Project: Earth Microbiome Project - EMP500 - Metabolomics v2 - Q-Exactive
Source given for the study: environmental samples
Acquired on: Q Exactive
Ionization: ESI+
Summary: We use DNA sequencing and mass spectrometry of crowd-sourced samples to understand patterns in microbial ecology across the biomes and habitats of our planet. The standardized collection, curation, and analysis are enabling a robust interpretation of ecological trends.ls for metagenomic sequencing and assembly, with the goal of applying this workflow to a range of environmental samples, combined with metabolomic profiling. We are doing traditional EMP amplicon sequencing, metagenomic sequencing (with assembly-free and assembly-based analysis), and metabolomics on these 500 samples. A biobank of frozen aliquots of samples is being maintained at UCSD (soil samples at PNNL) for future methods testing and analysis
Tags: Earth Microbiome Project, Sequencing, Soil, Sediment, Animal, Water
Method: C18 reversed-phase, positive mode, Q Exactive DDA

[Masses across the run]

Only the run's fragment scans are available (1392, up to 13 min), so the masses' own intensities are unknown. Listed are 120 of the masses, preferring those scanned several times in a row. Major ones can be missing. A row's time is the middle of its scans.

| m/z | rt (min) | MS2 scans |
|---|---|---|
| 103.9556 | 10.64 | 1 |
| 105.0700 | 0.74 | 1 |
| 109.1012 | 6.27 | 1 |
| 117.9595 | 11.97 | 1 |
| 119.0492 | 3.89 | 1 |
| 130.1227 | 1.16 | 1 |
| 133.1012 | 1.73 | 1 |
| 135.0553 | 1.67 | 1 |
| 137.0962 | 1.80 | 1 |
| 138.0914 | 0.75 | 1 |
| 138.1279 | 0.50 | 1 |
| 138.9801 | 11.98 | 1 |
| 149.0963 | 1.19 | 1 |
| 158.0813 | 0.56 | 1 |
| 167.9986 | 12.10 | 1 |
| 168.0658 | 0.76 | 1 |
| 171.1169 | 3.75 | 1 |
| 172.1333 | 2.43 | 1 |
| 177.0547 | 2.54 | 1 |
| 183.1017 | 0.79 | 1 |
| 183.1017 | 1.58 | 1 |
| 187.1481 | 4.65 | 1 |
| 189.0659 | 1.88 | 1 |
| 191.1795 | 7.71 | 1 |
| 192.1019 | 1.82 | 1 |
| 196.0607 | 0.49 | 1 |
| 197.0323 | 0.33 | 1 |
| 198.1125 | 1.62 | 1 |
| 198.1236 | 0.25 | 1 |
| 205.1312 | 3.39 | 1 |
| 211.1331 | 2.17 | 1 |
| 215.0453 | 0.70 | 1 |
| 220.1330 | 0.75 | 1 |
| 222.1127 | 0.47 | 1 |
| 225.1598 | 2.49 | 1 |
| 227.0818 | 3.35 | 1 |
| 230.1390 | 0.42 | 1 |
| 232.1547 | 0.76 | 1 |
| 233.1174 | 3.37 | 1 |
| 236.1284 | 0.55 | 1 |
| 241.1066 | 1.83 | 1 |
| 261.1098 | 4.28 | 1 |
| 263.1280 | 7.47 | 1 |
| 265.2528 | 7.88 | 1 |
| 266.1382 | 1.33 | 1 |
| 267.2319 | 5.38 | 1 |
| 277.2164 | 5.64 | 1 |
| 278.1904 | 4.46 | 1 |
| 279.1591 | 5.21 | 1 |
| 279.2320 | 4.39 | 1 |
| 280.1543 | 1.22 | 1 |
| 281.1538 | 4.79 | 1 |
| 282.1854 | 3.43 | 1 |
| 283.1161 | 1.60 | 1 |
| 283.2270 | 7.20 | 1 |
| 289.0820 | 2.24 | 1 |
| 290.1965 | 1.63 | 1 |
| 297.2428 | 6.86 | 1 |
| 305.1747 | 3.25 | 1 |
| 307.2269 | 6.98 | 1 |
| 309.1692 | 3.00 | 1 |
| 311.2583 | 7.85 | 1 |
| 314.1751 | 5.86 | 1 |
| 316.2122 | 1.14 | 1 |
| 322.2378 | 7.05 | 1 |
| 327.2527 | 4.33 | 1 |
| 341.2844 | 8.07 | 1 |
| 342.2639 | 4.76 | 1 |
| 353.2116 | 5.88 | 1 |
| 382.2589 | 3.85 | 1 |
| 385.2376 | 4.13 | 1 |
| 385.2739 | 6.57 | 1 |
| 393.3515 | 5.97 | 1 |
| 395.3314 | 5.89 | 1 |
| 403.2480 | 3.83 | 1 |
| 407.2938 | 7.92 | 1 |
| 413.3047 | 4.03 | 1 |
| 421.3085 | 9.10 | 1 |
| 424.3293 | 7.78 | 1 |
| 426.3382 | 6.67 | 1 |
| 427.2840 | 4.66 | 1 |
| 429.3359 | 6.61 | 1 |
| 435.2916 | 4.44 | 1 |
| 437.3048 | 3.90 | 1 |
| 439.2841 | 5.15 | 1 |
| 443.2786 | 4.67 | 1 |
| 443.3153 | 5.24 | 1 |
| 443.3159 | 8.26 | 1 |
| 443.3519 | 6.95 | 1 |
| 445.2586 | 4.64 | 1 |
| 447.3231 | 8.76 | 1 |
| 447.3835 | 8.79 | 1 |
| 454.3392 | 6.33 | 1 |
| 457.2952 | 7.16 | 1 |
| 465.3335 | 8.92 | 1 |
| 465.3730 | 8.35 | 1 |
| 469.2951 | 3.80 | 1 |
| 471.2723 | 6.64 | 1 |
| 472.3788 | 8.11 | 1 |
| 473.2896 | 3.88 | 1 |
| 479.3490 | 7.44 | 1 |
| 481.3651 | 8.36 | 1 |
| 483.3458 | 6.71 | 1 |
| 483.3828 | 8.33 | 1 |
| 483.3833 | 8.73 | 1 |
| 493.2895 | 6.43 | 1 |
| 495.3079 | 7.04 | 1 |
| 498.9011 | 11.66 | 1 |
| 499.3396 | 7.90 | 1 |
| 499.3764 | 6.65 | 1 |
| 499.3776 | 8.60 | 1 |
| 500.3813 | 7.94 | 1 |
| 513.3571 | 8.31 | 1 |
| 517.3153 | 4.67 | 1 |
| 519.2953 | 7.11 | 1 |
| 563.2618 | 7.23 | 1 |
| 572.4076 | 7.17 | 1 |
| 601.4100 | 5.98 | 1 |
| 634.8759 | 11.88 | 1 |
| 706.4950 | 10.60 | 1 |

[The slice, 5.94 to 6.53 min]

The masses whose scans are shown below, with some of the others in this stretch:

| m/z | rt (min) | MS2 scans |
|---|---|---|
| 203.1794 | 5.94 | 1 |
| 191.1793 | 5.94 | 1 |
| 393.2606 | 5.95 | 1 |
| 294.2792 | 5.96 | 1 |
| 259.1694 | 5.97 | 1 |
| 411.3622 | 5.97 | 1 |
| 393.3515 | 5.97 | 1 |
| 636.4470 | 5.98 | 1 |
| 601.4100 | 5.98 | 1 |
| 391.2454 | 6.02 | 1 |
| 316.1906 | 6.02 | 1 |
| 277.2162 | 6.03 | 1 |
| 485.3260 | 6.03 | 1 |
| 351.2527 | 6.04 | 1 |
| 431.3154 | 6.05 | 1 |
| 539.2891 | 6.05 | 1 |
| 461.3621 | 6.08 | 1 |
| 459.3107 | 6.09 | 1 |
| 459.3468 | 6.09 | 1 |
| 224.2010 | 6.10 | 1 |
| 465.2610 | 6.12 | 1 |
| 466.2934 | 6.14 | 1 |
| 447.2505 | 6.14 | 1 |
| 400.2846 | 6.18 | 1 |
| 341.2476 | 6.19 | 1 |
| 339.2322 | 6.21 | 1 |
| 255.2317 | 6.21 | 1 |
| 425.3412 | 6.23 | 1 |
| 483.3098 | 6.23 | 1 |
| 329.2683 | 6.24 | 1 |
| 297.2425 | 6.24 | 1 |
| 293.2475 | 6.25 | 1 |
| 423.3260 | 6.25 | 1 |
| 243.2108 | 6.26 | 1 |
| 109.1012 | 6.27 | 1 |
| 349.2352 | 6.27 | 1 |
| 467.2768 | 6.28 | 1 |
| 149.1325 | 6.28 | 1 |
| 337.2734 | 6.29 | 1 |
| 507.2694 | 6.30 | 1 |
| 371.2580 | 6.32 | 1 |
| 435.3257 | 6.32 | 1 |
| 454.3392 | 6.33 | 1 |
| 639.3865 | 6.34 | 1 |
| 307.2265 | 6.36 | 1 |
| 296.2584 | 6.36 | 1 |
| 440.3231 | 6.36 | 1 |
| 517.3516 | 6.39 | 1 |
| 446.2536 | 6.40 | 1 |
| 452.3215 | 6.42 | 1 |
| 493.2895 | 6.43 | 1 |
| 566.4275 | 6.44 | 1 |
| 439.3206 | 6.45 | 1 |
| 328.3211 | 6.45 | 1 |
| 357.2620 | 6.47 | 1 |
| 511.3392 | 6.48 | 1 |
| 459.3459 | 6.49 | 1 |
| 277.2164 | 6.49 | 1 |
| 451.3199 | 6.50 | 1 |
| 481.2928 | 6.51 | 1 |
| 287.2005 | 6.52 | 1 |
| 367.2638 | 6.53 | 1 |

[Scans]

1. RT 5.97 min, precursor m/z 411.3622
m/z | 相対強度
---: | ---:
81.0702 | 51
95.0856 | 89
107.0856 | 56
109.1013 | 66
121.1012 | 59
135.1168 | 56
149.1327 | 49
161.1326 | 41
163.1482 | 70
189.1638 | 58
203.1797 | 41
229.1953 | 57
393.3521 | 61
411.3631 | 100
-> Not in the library, but it fragments like Soyaspongenol C (CC1(C)C=CC2(C)CCC3(C)C(=CCC4C5(C)CCC(O)C(C)(CO)C5CCC43C)C2C1) offset by -30.0106 = -CH2O. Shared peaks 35, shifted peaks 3. Ion C29H47O+, neutral C29H46O. The scaffold is a hypothesis.
Peaks:
- 81.0702: C6H9+
- 95.0856: C7H11+
- 107.0856: C8H11+
- 109.1013: C8H13+
- 163.1482: C12H19+
- 189.1638: C14H21+
- 203.1797: C15H23+
- 229.1953: C17H25+ loss of C12H22O
- 393.3521: C29H45+ loss of H2O
- 411.3631: C29H47O+ (precursor)

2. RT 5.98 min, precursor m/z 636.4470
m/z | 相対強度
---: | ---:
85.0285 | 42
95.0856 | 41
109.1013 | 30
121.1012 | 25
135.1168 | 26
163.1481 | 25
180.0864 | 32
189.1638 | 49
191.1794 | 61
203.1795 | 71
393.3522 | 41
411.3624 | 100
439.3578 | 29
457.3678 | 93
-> Composition C36H62NO8+; not identified further. (p = 1.00). Class: Prenol lipids.
Peaks:
- 85.0285: C4H5O2+
- 95.0856: C7H11+
- 109.1013: C8H13+
- 163.1481: C12H19+
- 180.0864: C6H14NO5+
- 189.1638: C14H21+
- 191.1794: C14H23+
- 203.1795: C15H23+
- 393.3522: C29H45+
- 411.3624: C29H47O+
- 439.3578: C30H47O2+ loss of C6H15NO6
- 457.3678: C30H49O3+ loss of C6H13NO5

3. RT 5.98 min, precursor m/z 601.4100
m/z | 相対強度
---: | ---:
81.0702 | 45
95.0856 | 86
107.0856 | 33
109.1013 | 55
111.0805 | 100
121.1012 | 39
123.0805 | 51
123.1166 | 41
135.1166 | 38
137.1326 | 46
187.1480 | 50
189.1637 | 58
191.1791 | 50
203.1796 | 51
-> Tentative composition C36H57O7+. (p = 0.80).
Peaks:
- 81.0702: C6H9+
- 95.0856: C7H11+
- 107.0856: C8H11+
- 109.1013: C8H13+
- 111.0805: C7H11O+
- 123.0805: C8H11O+
- 137.1326: C10H17+
- 189.1637: C14H21+
- 191.1791: C14H23+
- 203.1796: C15H23+

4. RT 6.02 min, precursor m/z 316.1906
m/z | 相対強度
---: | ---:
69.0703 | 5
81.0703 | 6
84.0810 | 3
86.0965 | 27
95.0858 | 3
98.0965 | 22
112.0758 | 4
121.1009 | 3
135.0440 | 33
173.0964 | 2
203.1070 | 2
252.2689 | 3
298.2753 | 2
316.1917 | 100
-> Likely formula C19H25NO3 ([M+H]+, ion C19H26NO3+). (p = 0.95). Class: Benzodioxoles.
Peaks:
- 69.0703: C5H9+
- 81.0703: C6H9+
- 84.0810: C5H10N+
- 86.0965: C5H12N+
- 95.0858: C7H11+
- 98.0965: C6H12N+
- 112.0758: C6H10NO+
- 135.0440: C8H7O2+ loss of C11H19NO
- 173.0964: C12H13O+ loss of C7H13NO2
- 203.1070: C13H15O2+ loss of C6H11NO
- 316.1917: C19H26NO3+ (precursor)

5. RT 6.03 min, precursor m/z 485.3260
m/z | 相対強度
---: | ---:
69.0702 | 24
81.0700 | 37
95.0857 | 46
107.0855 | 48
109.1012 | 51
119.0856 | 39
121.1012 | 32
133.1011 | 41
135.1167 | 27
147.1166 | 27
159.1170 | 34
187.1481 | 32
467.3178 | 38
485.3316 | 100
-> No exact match. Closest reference: a known compound, CC1(C(=O)O)CCC2(C)CCC3(C)C(=C2C1)CC(=O)C1C2(C)CCC(=O)C(C)(C)C2CCC13C ([M+H]+ 469.3312), shifted by +15.9949 (+O). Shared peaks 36, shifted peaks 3. So [M+H]+ of C30H44O5. Reads as an extra oxygen (hydroxylated or oxidized form). The link is tentative.
Peaks:
- 69.0702: C5H9+
- 81.0700: C6H9+
- 95.0857: C7H11+
- 107.0855: C8H11+
- 109.1012: C8H13+
- 119.0856: C9H11+
- 485.3316: C30H45O5+ (precursor)

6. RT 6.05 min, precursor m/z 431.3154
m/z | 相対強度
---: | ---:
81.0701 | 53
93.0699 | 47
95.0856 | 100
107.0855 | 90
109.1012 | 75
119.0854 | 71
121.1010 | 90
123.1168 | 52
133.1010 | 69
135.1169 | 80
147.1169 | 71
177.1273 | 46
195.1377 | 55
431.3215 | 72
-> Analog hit: ChenoDeoxyCholic acid | CC(CCC(=O)O)C1CCC2C3C(O)CC4CC(O)CCC4(C)C3CCC12C | [M+H-H2O]+ | delta +56.0262 | +C3H4O. (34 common, 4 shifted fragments) Ion formula C27H43O4+. The link is tentative.
Peaks:
- 81.0701: C6H9+
- 93.0699: C7H9+
- 95.0856: C7H11+
- 107.0855: C8H11+
- 109.1012: C8H13+
- 119.0854: C9H11+
- 177.1273: C12H17O+
- 195.1377: C12H19O2+

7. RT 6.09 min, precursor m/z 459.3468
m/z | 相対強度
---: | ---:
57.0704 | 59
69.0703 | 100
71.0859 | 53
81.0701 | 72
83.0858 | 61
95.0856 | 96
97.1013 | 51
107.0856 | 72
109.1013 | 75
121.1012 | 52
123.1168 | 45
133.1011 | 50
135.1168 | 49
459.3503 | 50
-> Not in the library, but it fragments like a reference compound (C=C(C)C1CCC2(C(=O)O)CCC3(C)C(CCC4C5(C)CCC(=O)C(C)(C)C5C(O)CC43C)C12) offset by -12.0000 = -C. 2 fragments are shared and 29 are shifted. That gives C29H46O4 ([M+H]+). Treat the relationship as a lead only.
Peaks:
- 57.0704: C4H9+
- 69.0703: C5H9+
- 71.0859: C5H11+
- 81.0701: C6H9+
- 83.0858: C6H11+
- 95.0856: C7H11+
- 97.1013: C7H13+
- 107.0856: C8H11+
- 109.1013: C8H13+
- 459.3503: C29H47O4+ (precursor)

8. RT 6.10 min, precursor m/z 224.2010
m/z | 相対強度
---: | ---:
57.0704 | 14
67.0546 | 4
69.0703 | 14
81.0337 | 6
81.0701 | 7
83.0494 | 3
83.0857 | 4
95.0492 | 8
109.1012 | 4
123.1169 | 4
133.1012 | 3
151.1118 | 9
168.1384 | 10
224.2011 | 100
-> Neutral formula C14H25NO ([M+H]+); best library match Pellitorine, SMILES CCCCCC=CC=CC(=O)NCC(C)C. (Lipids and lipid-like molecules / Fatty Acyls).
Peaks:
- 57.0704: C4H9+ loss of C10H17NO
- 67.0546: C5H7+ loss of C9H19NO
- 69.0703: C5H9+ loss of C9H17NO
- 81.0337: C5H5O+ loss of C9H21N
- 81.0701: C6H9+ loss of C8H17NO
- 83.0494: C5H7O+ loss of C9H19N
- 83.0857: C6H11+ loss of C8H15NO
- 95.0492: C6H7O+ loss of C8H19N
- 109.1012: C8H13+ loss of C6H13NO
- 151.1118: C10H15O+ (piece *C(=O)C=CC=CCCCCC)
- 168.1384: C10H18NO+ loss of C4H8
- 224.2011: C14H26NO+ (precursor)

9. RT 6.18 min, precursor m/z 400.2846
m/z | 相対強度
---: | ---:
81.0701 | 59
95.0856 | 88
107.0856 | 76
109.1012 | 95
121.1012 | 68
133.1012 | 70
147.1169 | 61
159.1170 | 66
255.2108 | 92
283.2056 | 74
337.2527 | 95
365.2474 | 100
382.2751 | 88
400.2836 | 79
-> Composition C25H38NO3+; not identified further. (p = 0.99).
Peaks:
- 81.0701: C6H9+
- 95.0856: C7H11+
- 107.0856: C8H11+
- 109.1012: C8H13+
- 255.2108: C19H27+ loss of C6H11NO3
- 283.2056: C20H27O+ loss of C5H11NO2
- 337.2527: C24H33O+ loss of CH5NO2
- 365.2474: C25H33O2+ loss of H2O + NH3
- 382.2751: C25H36NO2+ loss of H2O
- 400.2836: C25H38NO3+ (precursor)

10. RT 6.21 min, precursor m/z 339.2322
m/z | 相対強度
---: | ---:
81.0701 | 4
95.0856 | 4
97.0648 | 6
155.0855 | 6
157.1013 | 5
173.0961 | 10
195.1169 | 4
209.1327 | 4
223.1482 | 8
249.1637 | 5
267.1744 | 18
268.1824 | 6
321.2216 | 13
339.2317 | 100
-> Composition C23H31O2+; not identified further. (p = 0.97).
Peaks:
- 81.0701: C6H9+
- 95.0856: C7H11+
- 97.0648: C6H9O+
- 155.0855: C12H11+ loss of C11H20O2
- 173.0961: C12H13O+ loss of C11H18O
- 195.1169: C15H15+ loss of C8H16O2
- 209.1327: C16H17+ loss of C7H14O2
- 223.1482: C17H19+ loss of C6H12O2
- 249.1637: C19H21+ loss of C4H10O2
- 267.1744: C19H23O+ loss of C4H8O
- 268.1824: C19H24O+•
- 321.2216: C23H29O+ loss of H2O
- 339.2317: C23H31O2+ (precursor)

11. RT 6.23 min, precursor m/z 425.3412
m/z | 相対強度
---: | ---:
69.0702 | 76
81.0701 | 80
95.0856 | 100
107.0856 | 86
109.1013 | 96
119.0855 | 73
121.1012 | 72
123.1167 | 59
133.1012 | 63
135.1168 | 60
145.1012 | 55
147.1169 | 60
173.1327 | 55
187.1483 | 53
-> Composition C29H45O2+; not identified further. (p = 0.90). Class: Prenol lipids.
Peaks:
- 69.0702: C5H9+
- 81.0701: C6H9+
- 95.0856: C7H11+
- 107.0856: C8H11+
- 109.1013: C8H13+
- 119.0855: C9H11+

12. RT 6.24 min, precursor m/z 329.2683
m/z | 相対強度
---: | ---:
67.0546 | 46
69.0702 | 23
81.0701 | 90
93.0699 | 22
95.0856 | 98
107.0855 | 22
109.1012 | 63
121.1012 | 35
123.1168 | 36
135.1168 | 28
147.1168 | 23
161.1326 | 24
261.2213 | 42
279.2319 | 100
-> Likely formula C19H36O4 ([M+H]+, ion C19H37O4+). (p = 0.87).
Peaks:
- 67.0546: C5H7+
- 69.0702: C5H9+
- 81.0701: C6H9+
- 93.0699: C7H9+
- 95.0856: C7H11+
- 107.0855: C8H11+
- 109.1012: C8H13+
- 261.2213: C18H29O+
- 279.2319: C18H31O2+

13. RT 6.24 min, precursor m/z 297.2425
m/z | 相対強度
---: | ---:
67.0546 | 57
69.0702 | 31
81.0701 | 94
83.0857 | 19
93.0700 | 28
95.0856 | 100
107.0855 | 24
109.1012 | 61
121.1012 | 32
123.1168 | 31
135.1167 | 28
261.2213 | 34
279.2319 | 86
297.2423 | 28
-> Composition C18H33O3+; not identified further. (p = 1.00).
Peaks:
- 67.0546: C5H7+
- 69.0702: C5H9+
- 81.0701: C6H9+
- 83.0857: C6H11+
- 93.0700: C7H9+
- 95.0856: C7H11+
- 107.0855: C8H11+ loss of C10H22O3
- 109.1012: C8H13+ loss of C10H20O3
- 261.2213: C18H29O+ loss of 2 H2O
- 279.2319: C18H31O2+ loss of H2O
- 297.2423: C18H33O3+ (precursor)

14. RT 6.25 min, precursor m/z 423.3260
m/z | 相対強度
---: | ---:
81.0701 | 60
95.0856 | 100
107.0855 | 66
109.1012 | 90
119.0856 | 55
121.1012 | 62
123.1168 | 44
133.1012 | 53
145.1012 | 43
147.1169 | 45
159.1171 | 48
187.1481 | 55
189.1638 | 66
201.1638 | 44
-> Composition C29H43O2+; not identified further. (p = 1.00). Class: Prenol lipids.
Peaks:
- 81.0701: C6H9+
- 95.0856: C7H11+
- 107.0855: C8H11+
- 109.1012: C8H13+
- 119.0856: C9H11+
- 189.1638: C14H21+
- 201.1638: C15H21+

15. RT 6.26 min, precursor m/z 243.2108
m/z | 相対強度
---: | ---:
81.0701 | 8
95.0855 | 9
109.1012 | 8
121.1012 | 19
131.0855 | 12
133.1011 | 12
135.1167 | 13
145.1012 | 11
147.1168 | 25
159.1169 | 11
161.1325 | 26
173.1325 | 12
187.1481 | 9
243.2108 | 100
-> Composition C18H27+; not identified further. (p = 1.00).
Peaks:
- 81.0701: C6H9+ loss of C12H18
- 95.0855: C7H11+ loss of C11H16
- 109.1012: C8H13+ loss of C10H14
- 243.2108: C18H27+ (precursor)

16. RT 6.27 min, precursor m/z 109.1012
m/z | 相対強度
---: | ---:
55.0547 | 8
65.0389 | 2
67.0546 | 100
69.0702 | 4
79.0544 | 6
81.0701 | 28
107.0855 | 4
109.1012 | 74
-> Composition C8H13+; not identified further. (p = 1.00).
Peaks:
- 55.0547: C4H7+ loss of C4H6
- 67.0546: C5H7+ loss of C3H6
- 79.0544: C6H7+ loss of C2H6
- 81.0701: C6H9+ loss of C2H4
- 109.1012: C8H13+ (precursor)

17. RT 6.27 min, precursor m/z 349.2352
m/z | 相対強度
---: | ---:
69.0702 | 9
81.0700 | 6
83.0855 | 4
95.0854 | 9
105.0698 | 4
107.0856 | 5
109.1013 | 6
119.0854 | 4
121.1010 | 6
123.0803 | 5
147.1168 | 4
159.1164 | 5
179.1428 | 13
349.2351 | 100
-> Composition C19H34NaO4+; not identified further. This ion alone may not settle the call. (p = 0.93).
Peaks:
- 69.0702: C5H9+
- 81.0700: C6H9+
- 83.0855: C6H11+
- 95.0854: C7H11+
- 105.0698: C8H9+
- 107.0856: C8H11+
- 109.1013: C8H13+
- 119.0854: C9H11+
- 123.0803: C8H11O+
- 179.1428: C12H19O+ loss of C7H15NaO3
- 349.2351: C19H34NaO4+ (precursor)

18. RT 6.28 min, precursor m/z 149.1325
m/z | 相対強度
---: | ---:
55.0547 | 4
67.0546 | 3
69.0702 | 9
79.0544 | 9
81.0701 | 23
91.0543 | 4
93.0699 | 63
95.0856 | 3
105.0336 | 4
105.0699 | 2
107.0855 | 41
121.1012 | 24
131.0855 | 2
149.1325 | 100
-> Composition C11H17+; not identified further. (p = 1.00).
Peaks:
- 55.0547: C4H7+ loss of C7H10
- 67.0546: C5H7+ loss of C6H10
- 69.0702: C5H9+ loss of C6H8
- 79.0544: C6H7+ loss of C5H10
- 81.0701: C6H9+ loss of C5H8
- 91.0543: C7H7+ loss of C4H10
- 93.0699: C7H9+ loss of C4H8
- 95.0856: C7H11+ loss of C4H6
- 107.0855: C8H11+ loss of C3H6

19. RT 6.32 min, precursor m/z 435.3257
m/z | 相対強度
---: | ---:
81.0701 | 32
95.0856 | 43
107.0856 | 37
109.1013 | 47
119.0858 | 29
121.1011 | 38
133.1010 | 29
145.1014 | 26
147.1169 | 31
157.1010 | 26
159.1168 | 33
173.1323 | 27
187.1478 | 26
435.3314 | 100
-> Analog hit: enoxolone | CC1(C(=O)O)CCC2(C)CCC3(C)C(=CC(=O)C4C5(C)CCC(O)C(C)(C)C5CCC43C)C2C1 | [M+H-H2O]+ | delta -18.0106 | -H2O. (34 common, 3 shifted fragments) Ion formula C30H43O2+. The scaffold is a hypothesis.
Peaks:
- 81.0701: C6H9+
- 95.0856: C7H11+
- 107.0856: C8H11+
- 109.1013: C8H13+
- 119.0858: C9H11+

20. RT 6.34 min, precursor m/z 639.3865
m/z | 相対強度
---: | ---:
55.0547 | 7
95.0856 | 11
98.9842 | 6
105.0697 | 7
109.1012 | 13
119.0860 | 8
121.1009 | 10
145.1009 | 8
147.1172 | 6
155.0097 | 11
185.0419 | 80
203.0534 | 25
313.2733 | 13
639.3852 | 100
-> Tentative composition C36H56NaO8+. (p = 0.81).
Peaks:
- 55.0547: C4H7+
- 95.0856: C7H11+
- 105.0697: C8H9+
- 109.1012: C8H13+
- 119.0860: C9H11+
- 185.0419: C6H10NaO5+
- 203.0534: C6H12NaO6+
- 313.2733: C19H37O3+
- 639.3852: C36H56NaO8+ (precursor)

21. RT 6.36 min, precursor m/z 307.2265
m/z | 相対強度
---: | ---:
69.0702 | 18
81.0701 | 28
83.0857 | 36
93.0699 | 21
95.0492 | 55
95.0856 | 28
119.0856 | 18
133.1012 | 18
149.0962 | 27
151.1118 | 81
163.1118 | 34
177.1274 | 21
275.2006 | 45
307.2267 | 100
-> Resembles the [M+H-H2O]+ spectrum of FA 18:3;O2 (m/z 293.2111); the precursor differs by +CH2. (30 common, 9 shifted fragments) That gives C19H31O3+. Most simply one more CH2 (methylated form or homolog), position undetermined. Treat the relationship as a lead only.
Peaks:
- 69.0702: C5H9+
- 81.0701: C6H9+
- 83.0857: C6H11+
- 93.0699: C7H9+
- 95.0492: C6H7O+
- 95.0856: C7H11+
- 119.0856: C9H11+ loss of C10H20O3
- 149.0962: C10H13O+ loss of C9H18O2
- 151.1118: C10H15O+ loss of C9H16O2
- 163.1118: C11H15O+ loss of C8H16O2
- 177.1274: C12H17O+ loss of C7H14O2
- 275.2006: C18H27O2+ loss of CH4O
- 307.2267: C19H31O3+ (precursor)

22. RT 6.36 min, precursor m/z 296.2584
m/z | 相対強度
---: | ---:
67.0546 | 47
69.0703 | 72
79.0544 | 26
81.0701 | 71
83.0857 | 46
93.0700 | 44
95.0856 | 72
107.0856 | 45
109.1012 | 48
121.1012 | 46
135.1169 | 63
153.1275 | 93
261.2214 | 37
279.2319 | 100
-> Composition C18H34NO2+; not identified further. (p = 1.00).
Peaks:
- 67.0546: C5H7+
- 69.0703: C5H9+
- 79.0544: C6H7+
- 81.0701: C6H9+
- 83.0857: C6H11+
- 93.0700: C7H9+
- 95.0856: C7H11+
- 107.0856: C8H11+ loss of C10H23NO2
- 109.1012: C8H13+ loss of C10H21NO2
- 153.1275: C10H17O+ loss of C8H17NO
- 261.2214: C18H29O+ loss of H2O + NH3
- 279.2319: C18H31O2+ loss of NH3

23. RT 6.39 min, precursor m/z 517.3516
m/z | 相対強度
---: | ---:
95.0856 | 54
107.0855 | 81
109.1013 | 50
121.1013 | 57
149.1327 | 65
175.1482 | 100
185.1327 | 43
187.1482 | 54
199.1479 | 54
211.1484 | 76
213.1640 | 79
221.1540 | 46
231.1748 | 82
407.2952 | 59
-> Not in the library, but it fragments like 3-O-Acetyl-16alpha-hydroxytrametenolic acid (CC(=O)OC1CCC2(C)C3=C(CCC2C1(C)C)C1(C)CC(O)C(C(CCC=C(C)C)C(=O)O)C1(C)CC3) offset by +1.9793 = +O -CH2. 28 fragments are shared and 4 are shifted. Ion C31H49O6+, neutral C31H48O6. Treat the relationship as a lead only.
Peaks:
- 95.0856: C7H11+
- 107.0855: C8H11+
- 109.1013: C8H13+
- 185.1327: C14H17+
- 199.1479: C15H19+
- 211.1484: C16H19+
- 213.1640: C16H21+
- 231.1748: C16H23O+

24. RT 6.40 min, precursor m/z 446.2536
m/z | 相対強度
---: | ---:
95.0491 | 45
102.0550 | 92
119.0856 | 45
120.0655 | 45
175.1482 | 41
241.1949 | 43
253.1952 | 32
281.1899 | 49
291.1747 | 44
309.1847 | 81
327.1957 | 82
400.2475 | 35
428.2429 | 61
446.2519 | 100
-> Composition C25H36NO6+; not identified further. (p = 0.97).
Peaks:
- 95.0491: C6H7O+
- 102.0550: C4H8NO2+
- 119.0856: C9H11+
- 120.0655: C4H10NO3+
- 241.1949: C18H25+
- 253.1952: C19H25+ loss of C6H11NO6
- 281.1899: C20H25O+ loss of C5H11NO5
- 309.1847: C21H25O2+ loss of C4H11NO4
- 327.1957: C21H27O3+ loss of C4H9NO3
- 400.2475: C24H34NO4+ loss of CH2O2
- 428.2429: C25H34NO5+ loss of H2O
- 446.2519: C25H36NO6+ (precursor)

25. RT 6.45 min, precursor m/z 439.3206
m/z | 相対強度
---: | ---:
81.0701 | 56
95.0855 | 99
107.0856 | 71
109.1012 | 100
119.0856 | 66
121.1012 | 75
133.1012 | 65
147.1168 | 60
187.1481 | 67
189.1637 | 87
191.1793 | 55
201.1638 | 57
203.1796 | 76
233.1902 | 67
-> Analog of 3-Hydroxy-11-ursen-28,13-olide (CC1CCC23CCC4(C)C5(C)CCC6C(C)(C)C(O)CCC6(C)C5C=CC4(OC2=O)C3C1C); mass difference -16.0313, -CH4. 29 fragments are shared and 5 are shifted. So [M+H]+ of C29H42O3. The scaffold is a hypothesis.
Peaks:
- 81.0701: C6H9+
- 95.0855: C7H11+
- 107.0856: C8H11+
- 109.1012: C8H13+
- 119.0856: C9H11+
- 189.1637: C14H21+
- 191.1793: C14H23+
- 201.1638: C15H21+
- 203.1796: C15H23+

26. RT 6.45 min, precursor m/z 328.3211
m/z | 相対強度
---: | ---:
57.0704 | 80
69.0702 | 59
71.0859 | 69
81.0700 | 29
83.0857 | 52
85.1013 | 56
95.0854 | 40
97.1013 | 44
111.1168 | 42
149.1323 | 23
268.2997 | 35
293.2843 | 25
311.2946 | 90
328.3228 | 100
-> Likely formula C20H41NO2 ([M+H]+, ion C20H42NO2+). (p = 0.84). Class: Fatty Acyls.
Peaks:
- 57.0704: C4H9+
- 69.0702: C5H9+
- 71.0859: C5H11+
- 81.0700: C6H9+
- 83.0857: C6H11+
- 85.1013: C6H13+
- 95.0854: C7H11+
- 97.1013: C7H13+
- 111.1168: C8H15+
- 268.2997: C18H38N+ loss of C2H4O2
- 293.2843: C20H37O+ loss of H2O + NH3
- 311.2946: C20H39O2+ loss of NH3
- 328.3228: C20H42NO2+ (precursor)

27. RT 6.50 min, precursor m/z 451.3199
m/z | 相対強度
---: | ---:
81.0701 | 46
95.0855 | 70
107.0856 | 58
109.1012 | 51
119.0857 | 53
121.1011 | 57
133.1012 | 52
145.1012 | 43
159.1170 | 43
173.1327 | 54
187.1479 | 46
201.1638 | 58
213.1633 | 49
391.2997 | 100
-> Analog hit: 3-Hydroxy-11-ursen-28,13-olide | CC1CCC23CCC4(C)C5(C)CCC6C(C)(C)C(O)CCC6(C)C5C=CC4(OC2=O)C3C1C | [M+H-H2O]+ | delta +13.9793 | +O -H2. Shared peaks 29, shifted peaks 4. That gives C30H43O3+. The formula is firmer than the structure.
Peaks:
- 81.0701: C6H9+
- 95.0855: C7H11+
- 107.0856: C8H11+
- 109.1012: C8H13+
- 119.0857: C9H11+
- 201.1638: C15H21+
- 213.1633: C16H21+

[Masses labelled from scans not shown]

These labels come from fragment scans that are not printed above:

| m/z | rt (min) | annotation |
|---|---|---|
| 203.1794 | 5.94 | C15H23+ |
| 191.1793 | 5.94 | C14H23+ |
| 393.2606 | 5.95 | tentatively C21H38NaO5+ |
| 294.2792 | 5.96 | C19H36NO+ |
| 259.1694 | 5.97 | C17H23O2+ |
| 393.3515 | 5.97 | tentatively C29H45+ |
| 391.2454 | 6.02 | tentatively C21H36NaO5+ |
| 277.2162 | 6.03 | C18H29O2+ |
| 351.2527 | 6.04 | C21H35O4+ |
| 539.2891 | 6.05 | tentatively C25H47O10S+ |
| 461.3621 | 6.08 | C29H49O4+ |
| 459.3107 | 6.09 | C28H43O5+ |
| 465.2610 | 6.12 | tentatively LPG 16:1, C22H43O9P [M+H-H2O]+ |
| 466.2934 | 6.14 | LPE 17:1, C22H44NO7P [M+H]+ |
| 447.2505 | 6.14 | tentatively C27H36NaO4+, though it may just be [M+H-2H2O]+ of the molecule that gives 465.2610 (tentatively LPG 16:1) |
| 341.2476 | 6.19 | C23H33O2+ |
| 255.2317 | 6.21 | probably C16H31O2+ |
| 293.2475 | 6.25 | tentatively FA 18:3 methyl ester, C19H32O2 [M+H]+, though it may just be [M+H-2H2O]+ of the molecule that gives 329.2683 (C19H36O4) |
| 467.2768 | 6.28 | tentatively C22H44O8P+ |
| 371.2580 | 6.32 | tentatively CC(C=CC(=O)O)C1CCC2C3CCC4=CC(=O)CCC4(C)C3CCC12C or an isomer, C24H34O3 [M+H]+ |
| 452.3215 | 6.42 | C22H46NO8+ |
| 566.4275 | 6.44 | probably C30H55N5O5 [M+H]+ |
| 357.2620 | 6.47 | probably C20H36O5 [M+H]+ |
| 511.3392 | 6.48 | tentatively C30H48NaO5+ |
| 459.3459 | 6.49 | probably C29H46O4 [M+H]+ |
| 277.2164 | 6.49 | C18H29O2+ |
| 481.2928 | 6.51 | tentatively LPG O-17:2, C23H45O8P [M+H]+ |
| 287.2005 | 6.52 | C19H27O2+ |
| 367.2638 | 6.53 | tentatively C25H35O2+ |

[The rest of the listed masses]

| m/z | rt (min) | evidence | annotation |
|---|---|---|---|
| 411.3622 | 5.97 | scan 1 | C29H47O+ |
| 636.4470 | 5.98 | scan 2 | C36H62NO8+ |
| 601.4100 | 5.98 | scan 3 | tentatively C36H57O7+ |
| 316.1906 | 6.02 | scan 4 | probably C19H25NO3 [M+H]+ |
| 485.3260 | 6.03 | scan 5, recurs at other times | probably C30H44O5 [M+H]+ (perhaps background, or a peak's tail) |
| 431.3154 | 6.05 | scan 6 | C27H43O4+ |
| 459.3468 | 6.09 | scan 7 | probably C29H46O4 [M+H]+ |
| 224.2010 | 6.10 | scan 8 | putatively Pellitorine, C14H25NO [M+H]+ |
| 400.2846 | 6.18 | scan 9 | C25H38NO3+ |
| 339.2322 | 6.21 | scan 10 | C23H31O2+ |
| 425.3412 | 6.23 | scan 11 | C29H45O2+ |
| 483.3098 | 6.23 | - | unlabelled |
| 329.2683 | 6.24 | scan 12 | probably C19H36O4 [M+H]+ |
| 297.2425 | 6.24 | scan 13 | C18H33O3+ |
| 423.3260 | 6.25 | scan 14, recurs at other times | C29H43O2+ (perhaps background, or a peak's tail) |
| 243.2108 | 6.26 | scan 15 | C18H27+ |
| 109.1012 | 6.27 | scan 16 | C8H13+ |
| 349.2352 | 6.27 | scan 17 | probably C19H34NaO4+ |
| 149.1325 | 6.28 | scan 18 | C11H17+ |
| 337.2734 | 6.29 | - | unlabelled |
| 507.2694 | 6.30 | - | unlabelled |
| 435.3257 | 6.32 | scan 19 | C30H43O2+ |
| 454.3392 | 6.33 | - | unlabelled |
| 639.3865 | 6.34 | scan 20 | tentatively C36H56NaO8+ |
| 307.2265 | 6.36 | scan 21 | C19H31O3+ |
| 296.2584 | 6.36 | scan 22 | C18H34NO2+ |
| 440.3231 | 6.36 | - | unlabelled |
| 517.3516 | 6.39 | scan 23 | C31H49O6+ |
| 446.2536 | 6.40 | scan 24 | C25H36NO6+ |
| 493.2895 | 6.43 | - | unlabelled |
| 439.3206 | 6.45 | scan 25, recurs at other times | probably C29H42O3 [M+H]+ (perhaps background, or a peak's tail) |
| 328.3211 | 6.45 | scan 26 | probably C20H41NO2 [M+H]+ |
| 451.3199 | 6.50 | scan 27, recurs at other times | C30H43O3+ (perhaps background, or a peak's tail) |